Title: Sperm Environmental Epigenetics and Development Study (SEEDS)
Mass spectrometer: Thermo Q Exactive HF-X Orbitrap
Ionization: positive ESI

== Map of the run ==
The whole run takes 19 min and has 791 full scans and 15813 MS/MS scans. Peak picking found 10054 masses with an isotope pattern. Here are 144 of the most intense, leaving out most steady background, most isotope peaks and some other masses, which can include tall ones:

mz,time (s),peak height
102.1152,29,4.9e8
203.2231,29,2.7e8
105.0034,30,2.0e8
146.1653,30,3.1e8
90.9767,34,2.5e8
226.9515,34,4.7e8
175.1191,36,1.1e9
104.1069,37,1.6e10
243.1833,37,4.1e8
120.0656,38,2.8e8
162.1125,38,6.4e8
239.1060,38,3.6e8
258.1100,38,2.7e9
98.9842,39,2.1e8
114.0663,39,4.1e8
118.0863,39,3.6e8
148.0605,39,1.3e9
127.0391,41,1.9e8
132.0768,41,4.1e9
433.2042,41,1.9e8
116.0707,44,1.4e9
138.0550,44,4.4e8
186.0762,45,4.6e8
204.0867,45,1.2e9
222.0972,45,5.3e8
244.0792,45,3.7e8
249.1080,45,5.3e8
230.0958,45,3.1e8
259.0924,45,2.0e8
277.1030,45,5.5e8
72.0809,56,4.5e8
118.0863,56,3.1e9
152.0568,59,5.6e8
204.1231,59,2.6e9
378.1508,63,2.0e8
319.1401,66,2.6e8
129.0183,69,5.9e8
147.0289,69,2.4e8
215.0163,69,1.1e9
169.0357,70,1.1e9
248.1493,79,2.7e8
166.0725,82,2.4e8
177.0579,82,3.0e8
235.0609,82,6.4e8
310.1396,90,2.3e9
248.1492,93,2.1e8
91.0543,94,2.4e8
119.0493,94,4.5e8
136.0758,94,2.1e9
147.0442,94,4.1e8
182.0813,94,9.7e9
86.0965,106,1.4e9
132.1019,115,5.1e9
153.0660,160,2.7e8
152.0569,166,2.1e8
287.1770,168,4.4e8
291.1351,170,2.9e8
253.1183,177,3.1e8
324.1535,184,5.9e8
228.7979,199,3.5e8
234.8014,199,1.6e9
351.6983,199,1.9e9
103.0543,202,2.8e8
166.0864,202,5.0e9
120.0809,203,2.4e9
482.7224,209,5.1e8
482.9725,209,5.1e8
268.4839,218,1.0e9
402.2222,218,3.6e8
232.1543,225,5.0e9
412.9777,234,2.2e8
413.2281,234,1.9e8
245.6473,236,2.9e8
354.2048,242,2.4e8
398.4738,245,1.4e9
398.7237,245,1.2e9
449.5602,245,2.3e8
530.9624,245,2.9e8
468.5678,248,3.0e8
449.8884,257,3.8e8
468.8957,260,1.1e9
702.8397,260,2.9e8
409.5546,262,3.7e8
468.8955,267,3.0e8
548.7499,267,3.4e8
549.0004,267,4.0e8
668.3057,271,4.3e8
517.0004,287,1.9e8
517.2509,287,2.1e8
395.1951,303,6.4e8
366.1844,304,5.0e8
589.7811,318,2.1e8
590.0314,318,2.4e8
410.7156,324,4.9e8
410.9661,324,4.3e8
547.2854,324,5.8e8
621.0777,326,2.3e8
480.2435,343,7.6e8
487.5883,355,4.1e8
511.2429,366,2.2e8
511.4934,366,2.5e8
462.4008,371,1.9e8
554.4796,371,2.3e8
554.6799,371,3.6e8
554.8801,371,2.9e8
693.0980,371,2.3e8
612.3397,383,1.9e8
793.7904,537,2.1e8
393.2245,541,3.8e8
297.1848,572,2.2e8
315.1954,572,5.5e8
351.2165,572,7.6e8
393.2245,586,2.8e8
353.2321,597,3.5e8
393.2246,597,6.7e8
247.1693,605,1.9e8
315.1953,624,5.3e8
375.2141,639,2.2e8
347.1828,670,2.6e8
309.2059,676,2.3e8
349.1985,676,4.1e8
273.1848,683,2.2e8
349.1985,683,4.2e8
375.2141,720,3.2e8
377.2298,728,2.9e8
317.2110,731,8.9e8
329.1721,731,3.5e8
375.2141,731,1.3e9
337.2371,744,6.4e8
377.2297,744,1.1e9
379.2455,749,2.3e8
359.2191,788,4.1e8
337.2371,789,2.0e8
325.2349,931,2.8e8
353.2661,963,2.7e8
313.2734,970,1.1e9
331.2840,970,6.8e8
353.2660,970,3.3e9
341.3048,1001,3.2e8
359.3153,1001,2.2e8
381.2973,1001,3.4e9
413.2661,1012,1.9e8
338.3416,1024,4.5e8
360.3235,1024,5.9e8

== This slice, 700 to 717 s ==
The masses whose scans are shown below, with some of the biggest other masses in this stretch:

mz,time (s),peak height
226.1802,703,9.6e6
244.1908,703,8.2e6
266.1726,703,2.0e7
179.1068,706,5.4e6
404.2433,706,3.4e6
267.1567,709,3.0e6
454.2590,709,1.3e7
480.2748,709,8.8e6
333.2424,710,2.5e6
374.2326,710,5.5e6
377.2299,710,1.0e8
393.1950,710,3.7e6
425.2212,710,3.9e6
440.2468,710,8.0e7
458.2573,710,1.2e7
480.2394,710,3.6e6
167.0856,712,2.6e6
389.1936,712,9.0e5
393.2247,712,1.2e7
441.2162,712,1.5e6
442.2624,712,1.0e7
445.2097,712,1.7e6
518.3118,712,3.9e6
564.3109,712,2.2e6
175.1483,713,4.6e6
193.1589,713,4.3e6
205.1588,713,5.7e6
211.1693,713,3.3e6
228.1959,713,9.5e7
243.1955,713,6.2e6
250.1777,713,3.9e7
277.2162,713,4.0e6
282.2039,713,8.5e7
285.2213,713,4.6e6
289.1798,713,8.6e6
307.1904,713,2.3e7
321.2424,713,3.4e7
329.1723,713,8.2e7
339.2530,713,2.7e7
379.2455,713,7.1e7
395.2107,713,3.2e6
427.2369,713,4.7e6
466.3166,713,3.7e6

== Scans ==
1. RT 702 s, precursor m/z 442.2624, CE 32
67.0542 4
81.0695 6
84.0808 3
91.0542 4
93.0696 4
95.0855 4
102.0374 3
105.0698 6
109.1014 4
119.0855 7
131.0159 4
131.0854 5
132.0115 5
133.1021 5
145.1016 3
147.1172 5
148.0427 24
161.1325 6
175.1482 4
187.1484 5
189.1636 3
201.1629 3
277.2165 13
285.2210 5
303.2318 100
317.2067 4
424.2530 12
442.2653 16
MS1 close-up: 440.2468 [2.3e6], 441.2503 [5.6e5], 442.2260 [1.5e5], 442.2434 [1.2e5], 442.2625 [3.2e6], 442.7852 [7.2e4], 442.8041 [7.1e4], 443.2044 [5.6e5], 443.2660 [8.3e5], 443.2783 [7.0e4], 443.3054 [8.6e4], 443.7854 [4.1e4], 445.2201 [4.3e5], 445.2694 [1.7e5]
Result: Ion formula C23H40NO5S+; adduct and structure open.

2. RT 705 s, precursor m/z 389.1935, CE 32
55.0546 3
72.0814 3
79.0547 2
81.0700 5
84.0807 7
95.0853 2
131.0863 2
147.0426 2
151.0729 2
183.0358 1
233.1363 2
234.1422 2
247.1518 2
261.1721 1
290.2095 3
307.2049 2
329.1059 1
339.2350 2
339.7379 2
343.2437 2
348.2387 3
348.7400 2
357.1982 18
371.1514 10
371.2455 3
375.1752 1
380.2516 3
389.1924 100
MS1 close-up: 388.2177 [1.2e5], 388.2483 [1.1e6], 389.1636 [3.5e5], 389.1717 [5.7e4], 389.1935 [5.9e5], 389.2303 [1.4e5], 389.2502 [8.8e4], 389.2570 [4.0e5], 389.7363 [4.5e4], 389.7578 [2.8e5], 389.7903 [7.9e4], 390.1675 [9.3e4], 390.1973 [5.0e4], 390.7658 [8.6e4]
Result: Fragments with one fitting formula: 95.0853 C7H11+, 84.0807 C5H10N+, 81.0700 C6H9+, 72.0814 C4H10N+, 55.0546 C4H7+. Commonly read as 84.0807 (lysine or pipecolate immonium), though other structures fit. No formula scored well. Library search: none. The spectrum may be mixed.

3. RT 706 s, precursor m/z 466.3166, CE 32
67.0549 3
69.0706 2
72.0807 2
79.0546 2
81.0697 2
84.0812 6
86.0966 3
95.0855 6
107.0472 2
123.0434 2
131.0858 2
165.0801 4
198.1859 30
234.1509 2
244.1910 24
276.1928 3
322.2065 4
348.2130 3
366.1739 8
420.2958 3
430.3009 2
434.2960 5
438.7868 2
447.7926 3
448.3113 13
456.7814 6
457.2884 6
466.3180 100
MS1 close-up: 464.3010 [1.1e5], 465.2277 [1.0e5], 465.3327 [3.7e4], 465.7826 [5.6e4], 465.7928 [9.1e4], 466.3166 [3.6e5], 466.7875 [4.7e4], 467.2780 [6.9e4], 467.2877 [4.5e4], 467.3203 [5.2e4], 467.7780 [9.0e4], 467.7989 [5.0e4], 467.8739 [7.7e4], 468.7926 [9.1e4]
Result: Ion formula C26H44NO6+; adduct and structure open. This scan alone may not settle the call.

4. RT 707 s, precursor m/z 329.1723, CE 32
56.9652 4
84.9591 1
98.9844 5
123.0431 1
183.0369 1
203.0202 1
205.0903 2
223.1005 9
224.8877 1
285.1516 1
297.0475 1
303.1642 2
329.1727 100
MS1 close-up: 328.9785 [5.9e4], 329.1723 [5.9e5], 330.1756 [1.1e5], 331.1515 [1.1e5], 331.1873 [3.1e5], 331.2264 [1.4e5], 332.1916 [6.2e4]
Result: Tentative composition C18H26NaO4+. This scan alone may not settle the call.

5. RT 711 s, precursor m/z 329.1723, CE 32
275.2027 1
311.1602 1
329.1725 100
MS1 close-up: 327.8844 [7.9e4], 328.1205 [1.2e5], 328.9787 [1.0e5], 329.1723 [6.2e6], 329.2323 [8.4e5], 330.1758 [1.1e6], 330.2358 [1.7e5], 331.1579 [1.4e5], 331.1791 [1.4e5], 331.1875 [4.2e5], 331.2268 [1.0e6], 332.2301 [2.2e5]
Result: Ion formula C18H26NaO4+; adduct and structure open. Another ion of the same compound would help confirm this.

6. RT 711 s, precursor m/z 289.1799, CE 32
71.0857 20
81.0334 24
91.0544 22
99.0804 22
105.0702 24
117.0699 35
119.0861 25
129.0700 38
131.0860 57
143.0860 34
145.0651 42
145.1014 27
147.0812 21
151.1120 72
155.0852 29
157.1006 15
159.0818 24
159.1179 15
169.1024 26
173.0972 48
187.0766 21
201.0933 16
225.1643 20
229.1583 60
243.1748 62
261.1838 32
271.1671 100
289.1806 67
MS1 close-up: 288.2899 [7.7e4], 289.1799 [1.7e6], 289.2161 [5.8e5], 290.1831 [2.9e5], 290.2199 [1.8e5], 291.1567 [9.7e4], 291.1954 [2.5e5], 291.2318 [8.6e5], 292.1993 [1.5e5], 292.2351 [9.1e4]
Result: Neutral losses: CH2O2 to 243.1748, C2H4O2 to 229.1583, CH2O2 + H2O to 225.1643. Ion formula C18H25O3+; adduct and structure open.

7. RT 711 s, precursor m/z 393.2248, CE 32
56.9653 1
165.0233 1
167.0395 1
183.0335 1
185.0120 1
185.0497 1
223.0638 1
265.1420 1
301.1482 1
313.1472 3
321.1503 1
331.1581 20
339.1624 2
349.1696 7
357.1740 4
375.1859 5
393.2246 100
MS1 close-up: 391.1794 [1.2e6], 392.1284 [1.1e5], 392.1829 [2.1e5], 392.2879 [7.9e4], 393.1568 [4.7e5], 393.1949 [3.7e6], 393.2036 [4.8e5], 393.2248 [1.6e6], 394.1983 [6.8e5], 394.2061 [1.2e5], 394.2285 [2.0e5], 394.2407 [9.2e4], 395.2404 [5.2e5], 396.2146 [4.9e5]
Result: Ion formula C20H34NaO6+; adduct and structure open. This scan alone may not settle the call. The spectrum may be mixed.

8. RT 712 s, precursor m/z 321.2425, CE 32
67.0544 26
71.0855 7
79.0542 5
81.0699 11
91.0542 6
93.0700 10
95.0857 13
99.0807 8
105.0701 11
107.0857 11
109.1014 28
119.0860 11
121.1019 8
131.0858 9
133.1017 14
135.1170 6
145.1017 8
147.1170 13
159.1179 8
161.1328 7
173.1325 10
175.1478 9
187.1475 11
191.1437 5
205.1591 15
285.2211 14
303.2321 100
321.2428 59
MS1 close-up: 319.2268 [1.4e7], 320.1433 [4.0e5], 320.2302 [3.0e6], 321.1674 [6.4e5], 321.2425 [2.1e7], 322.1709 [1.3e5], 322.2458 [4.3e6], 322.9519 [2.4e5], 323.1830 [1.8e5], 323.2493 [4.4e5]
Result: Ion formula C20H33O3+; adduct and structure open.

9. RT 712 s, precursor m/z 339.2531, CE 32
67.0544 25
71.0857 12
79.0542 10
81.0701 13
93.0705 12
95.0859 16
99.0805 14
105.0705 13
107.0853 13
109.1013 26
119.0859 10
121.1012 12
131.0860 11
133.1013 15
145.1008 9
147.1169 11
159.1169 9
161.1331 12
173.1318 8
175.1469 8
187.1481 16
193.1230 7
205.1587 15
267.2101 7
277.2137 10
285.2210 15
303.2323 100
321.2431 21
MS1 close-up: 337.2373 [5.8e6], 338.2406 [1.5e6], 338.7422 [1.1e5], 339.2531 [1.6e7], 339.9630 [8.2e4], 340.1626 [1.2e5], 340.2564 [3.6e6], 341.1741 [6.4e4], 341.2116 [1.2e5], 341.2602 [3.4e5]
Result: Ion formula C20H35O4+; adduct and structure open.

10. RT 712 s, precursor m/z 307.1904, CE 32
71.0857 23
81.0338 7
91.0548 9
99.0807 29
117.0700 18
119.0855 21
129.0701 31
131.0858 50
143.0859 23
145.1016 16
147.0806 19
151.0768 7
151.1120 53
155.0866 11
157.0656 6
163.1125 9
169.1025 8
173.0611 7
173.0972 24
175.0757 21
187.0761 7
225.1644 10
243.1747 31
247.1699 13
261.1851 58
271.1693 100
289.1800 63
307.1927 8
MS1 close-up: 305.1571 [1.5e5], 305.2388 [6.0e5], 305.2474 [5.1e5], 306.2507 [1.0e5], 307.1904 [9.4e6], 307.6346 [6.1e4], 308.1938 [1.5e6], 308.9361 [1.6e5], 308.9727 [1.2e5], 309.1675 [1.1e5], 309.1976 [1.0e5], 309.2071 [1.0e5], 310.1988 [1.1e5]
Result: Ion formula C18H27O4+; adduct and structure open.
Possible structures for C18H28O5 [M+H-H2O]+ (probability):
CCCCCC(=O)CCC1C(=O)CC(O)C1CC=CCC(=O)O: 14%
something else: 86%

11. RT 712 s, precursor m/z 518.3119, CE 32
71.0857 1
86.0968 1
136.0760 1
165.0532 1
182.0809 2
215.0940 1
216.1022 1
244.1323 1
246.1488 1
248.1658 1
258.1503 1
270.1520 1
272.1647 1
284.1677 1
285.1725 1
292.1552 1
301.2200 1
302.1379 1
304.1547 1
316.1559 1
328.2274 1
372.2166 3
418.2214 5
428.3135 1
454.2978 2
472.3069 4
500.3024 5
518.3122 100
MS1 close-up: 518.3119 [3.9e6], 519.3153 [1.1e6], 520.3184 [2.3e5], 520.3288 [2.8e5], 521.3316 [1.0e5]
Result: Neutral losses: H2O to 500.3024, CH2O2 to 472.3069. Tentative composition C29H44NO7+.

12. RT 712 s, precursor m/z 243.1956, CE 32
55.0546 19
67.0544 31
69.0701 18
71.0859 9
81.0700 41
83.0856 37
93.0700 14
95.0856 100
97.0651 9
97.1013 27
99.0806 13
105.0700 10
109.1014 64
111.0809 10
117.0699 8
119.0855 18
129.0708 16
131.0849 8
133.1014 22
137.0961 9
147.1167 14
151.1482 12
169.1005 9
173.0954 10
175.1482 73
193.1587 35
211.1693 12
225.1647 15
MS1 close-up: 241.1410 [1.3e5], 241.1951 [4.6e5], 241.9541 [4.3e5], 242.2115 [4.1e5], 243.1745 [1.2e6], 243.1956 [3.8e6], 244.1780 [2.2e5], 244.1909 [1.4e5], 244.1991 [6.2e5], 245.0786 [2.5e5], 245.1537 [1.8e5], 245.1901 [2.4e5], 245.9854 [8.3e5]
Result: Ion C14H27O3+, likely [M+H]+ of C14H26O3; structure open.
Possible structures for C14H26O3 [M+H]+ (probability):
methyl 8-oxotridecanoate, CCCCCC(=O)CCCCCCC(=O)OC: 9%
methyl 12-oxotridecanoate, COC(=O)CCCCCCCCCCC(C)=O: 4%
methyl 9-oxotridecanoate, CCCCC(=O)CCCCCCCC(=O)OC: 4%
something else: 83%

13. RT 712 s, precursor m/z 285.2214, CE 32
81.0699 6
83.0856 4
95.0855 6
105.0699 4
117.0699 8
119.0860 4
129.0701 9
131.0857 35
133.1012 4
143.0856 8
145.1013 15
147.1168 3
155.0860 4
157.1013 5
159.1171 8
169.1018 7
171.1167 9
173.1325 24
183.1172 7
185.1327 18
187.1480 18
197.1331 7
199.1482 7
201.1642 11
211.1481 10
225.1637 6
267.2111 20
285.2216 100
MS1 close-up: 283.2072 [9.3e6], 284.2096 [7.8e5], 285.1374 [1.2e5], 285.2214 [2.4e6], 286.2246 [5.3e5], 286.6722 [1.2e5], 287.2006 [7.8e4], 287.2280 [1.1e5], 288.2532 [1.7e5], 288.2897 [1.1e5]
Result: Comes out with scan 8, which has this ion among its fragments, so it may be a piece broken off in the ion source. Going by this scan only: Ion formula C20H29O+; adduct and structure open. Likely class: Fatty Acyls.

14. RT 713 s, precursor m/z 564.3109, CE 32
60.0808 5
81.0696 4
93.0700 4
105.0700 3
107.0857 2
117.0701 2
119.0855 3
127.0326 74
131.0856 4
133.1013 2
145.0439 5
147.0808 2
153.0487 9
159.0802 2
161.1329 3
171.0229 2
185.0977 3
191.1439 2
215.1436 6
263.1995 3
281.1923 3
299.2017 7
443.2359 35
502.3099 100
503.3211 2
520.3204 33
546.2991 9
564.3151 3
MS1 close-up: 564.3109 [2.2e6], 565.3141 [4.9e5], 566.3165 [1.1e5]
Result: Neutral losses: CO2 to 520.3204. Fragments with one fitting formula: 60.0808 C3H10N+. Ranked ion formulas (unconfirmed): C29H46N3O6S+ 0.68. If right, neutral C29H45N3O6S, [M+H]+. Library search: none.

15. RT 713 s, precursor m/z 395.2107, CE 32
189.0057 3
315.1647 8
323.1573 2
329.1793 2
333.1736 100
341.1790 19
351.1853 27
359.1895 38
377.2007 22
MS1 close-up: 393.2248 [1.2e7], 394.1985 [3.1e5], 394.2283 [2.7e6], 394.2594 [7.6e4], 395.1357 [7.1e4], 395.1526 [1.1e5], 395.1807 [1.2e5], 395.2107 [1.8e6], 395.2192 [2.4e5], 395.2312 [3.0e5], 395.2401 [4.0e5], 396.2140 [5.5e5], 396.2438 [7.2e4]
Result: Neutral losses: H2O to 377.2007, 2 H2O to 359.1895, 3 H2O to 341.1790. No formula scored well. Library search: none.

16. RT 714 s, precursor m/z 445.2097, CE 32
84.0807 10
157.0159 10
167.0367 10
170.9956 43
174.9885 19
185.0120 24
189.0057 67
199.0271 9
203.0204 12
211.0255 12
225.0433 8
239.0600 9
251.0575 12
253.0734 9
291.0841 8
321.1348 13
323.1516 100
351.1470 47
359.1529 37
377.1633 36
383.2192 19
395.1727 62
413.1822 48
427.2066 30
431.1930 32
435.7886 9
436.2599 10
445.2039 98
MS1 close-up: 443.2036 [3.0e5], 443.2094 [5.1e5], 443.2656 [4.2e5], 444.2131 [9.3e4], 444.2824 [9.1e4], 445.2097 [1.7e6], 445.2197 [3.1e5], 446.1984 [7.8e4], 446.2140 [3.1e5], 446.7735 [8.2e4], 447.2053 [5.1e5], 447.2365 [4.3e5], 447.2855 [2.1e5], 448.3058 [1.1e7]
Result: Fragments with one fitting formula: 84.0807 C5H10N+. Ranked ion formulas (unconfirmed): C21H34ClN2O6+ 0.23. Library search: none.

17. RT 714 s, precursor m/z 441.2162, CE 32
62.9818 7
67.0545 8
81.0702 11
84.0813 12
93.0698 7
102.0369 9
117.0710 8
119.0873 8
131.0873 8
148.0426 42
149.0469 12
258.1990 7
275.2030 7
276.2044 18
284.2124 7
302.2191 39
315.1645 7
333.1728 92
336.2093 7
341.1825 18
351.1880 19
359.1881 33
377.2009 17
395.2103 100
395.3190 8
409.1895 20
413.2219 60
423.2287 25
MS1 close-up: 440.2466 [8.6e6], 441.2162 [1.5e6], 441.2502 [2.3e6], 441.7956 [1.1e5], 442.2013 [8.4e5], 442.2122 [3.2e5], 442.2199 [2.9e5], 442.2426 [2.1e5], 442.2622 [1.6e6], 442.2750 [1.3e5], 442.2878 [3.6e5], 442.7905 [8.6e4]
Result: Neutral losses: CO to 413.2219, CH2O2 to 395.2103. Fragments with one fitting formula: 93.0698 C7H9+, 84.0813 C5H10N+, 81.0702 C6H9+, 67.0545 C5H7+. Ranked ion formulas (unconfirmed): C20H33N4O5S+ 0.10. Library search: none. The spectrum may be mixed.

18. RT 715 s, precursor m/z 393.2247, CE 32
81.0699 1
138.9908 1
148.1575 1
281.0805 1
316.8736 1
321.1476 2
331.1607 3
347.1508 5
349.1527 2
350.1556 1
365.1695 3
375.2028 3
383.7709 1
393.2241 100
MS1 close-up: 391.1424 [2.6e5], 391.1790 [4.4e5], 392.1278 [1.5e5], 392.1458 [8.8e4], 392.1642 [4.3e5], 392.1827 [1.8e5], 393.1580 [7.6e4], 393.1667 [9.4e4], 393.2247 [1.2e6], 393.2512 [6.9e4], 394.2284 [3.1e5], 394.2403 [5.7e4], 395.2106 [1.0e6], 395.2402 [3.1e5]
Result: Ion formula C20H34NaO6+; adduct and structure open. This scan alone may not settle the call.

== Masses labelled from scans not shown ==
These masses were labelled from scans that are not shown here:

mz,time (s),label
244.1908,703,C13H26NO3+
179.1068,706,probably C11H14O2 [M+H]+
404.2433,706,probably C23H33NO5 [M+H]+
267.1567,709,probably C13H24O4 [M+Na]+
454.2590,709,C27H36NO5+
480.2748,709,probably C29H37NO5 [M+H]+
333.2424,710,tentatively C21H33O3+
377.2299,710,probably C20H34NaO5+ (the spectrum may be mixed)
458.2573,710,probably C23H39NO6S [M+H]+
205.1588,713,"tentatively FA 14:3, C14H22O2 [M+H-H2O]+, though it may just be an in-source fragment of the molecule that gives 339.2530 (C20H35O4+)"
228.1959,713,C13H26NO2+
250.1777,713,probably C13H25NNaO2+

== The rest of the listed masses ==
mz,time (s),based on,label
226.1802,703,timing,probably [M+H-H2O]+ of the molecule that gives 244.1908 (C13H25NO3)
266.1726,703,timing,probably [M+Na]+ of the molecule that gives 244.1908 (C13H25NO3)
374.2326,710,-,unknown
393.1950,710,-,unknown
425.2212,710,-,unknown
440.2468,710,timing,probably [M+H-H2O]+ of the molecule that gives 458.2573 (C23H39NO6S)
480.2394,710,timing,probably [M+Na]+ of the molecule that gives 458.2573 (C23H39NO6S)
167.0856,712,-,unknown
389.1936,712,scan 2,unknown
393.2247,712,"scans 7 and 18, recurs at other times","probably C20H34NaO6+ (the spectrum may be mixed) (perhaps background, or a peak's tail)"
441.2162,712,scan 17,unknown
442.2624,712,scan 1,C23H40NO5S+
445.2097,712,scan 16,unknown
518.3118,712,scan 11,tentatively C29H44NO7+
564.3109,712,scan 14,unknown
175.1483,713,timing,probably an in-source fragment of the molecule that gives 243.1955 (C14H26O3)
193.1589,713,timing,probably an in-source fragment of the molecule that gives 243.1955 (C14H26O3)
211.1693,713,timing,probably an in-source fragment of the molecule that gives 243.1955 (C14H26O3)
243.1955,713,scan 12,probably C14H26O3 [M+H]+
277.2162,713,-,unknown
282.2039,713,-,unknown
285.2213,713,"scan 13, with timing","C20H29O+, probably an in-source fragment of the molecule that gives 339.2530 (C20H35O4+)"
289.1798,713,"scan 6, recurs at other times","C18H25O3+ (perhaps background, or a peak's tail)"
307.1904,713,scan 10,C18H27O4+
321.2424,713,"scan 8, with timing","C20H33O3+, probably an in-source fragment of the molecule that gives 339.2530 (C20H35O4+)"
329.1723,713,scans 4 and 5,tentatively C18H26NaO4+
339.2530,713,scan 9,C20H35O4+
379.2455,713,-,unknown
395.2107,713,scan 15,unknown
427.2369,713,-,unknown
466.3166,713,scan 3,probably C26H44NO6+

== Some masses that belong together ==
- At 703 s, 3 masses probably come from one molecule, C13H25NO3: 244.1908 [M+H]+, 266.1726 [M+Na]+ and 226.1802 [M+H-H2O]+.
- At 710 s, 3 masses probably come from one molecule, C23H39NO6S: 458.2573 [M+H]+, 480.2394 [M+Na]+ and 440.2468 [M+H-H2O]+.
- At 713 s, 4 masses probably come from one molecule, C14H26O3: 243.1955 [M+H]+, 175.1483 fragment, 193.1589 fragment and 211.1693 fragment.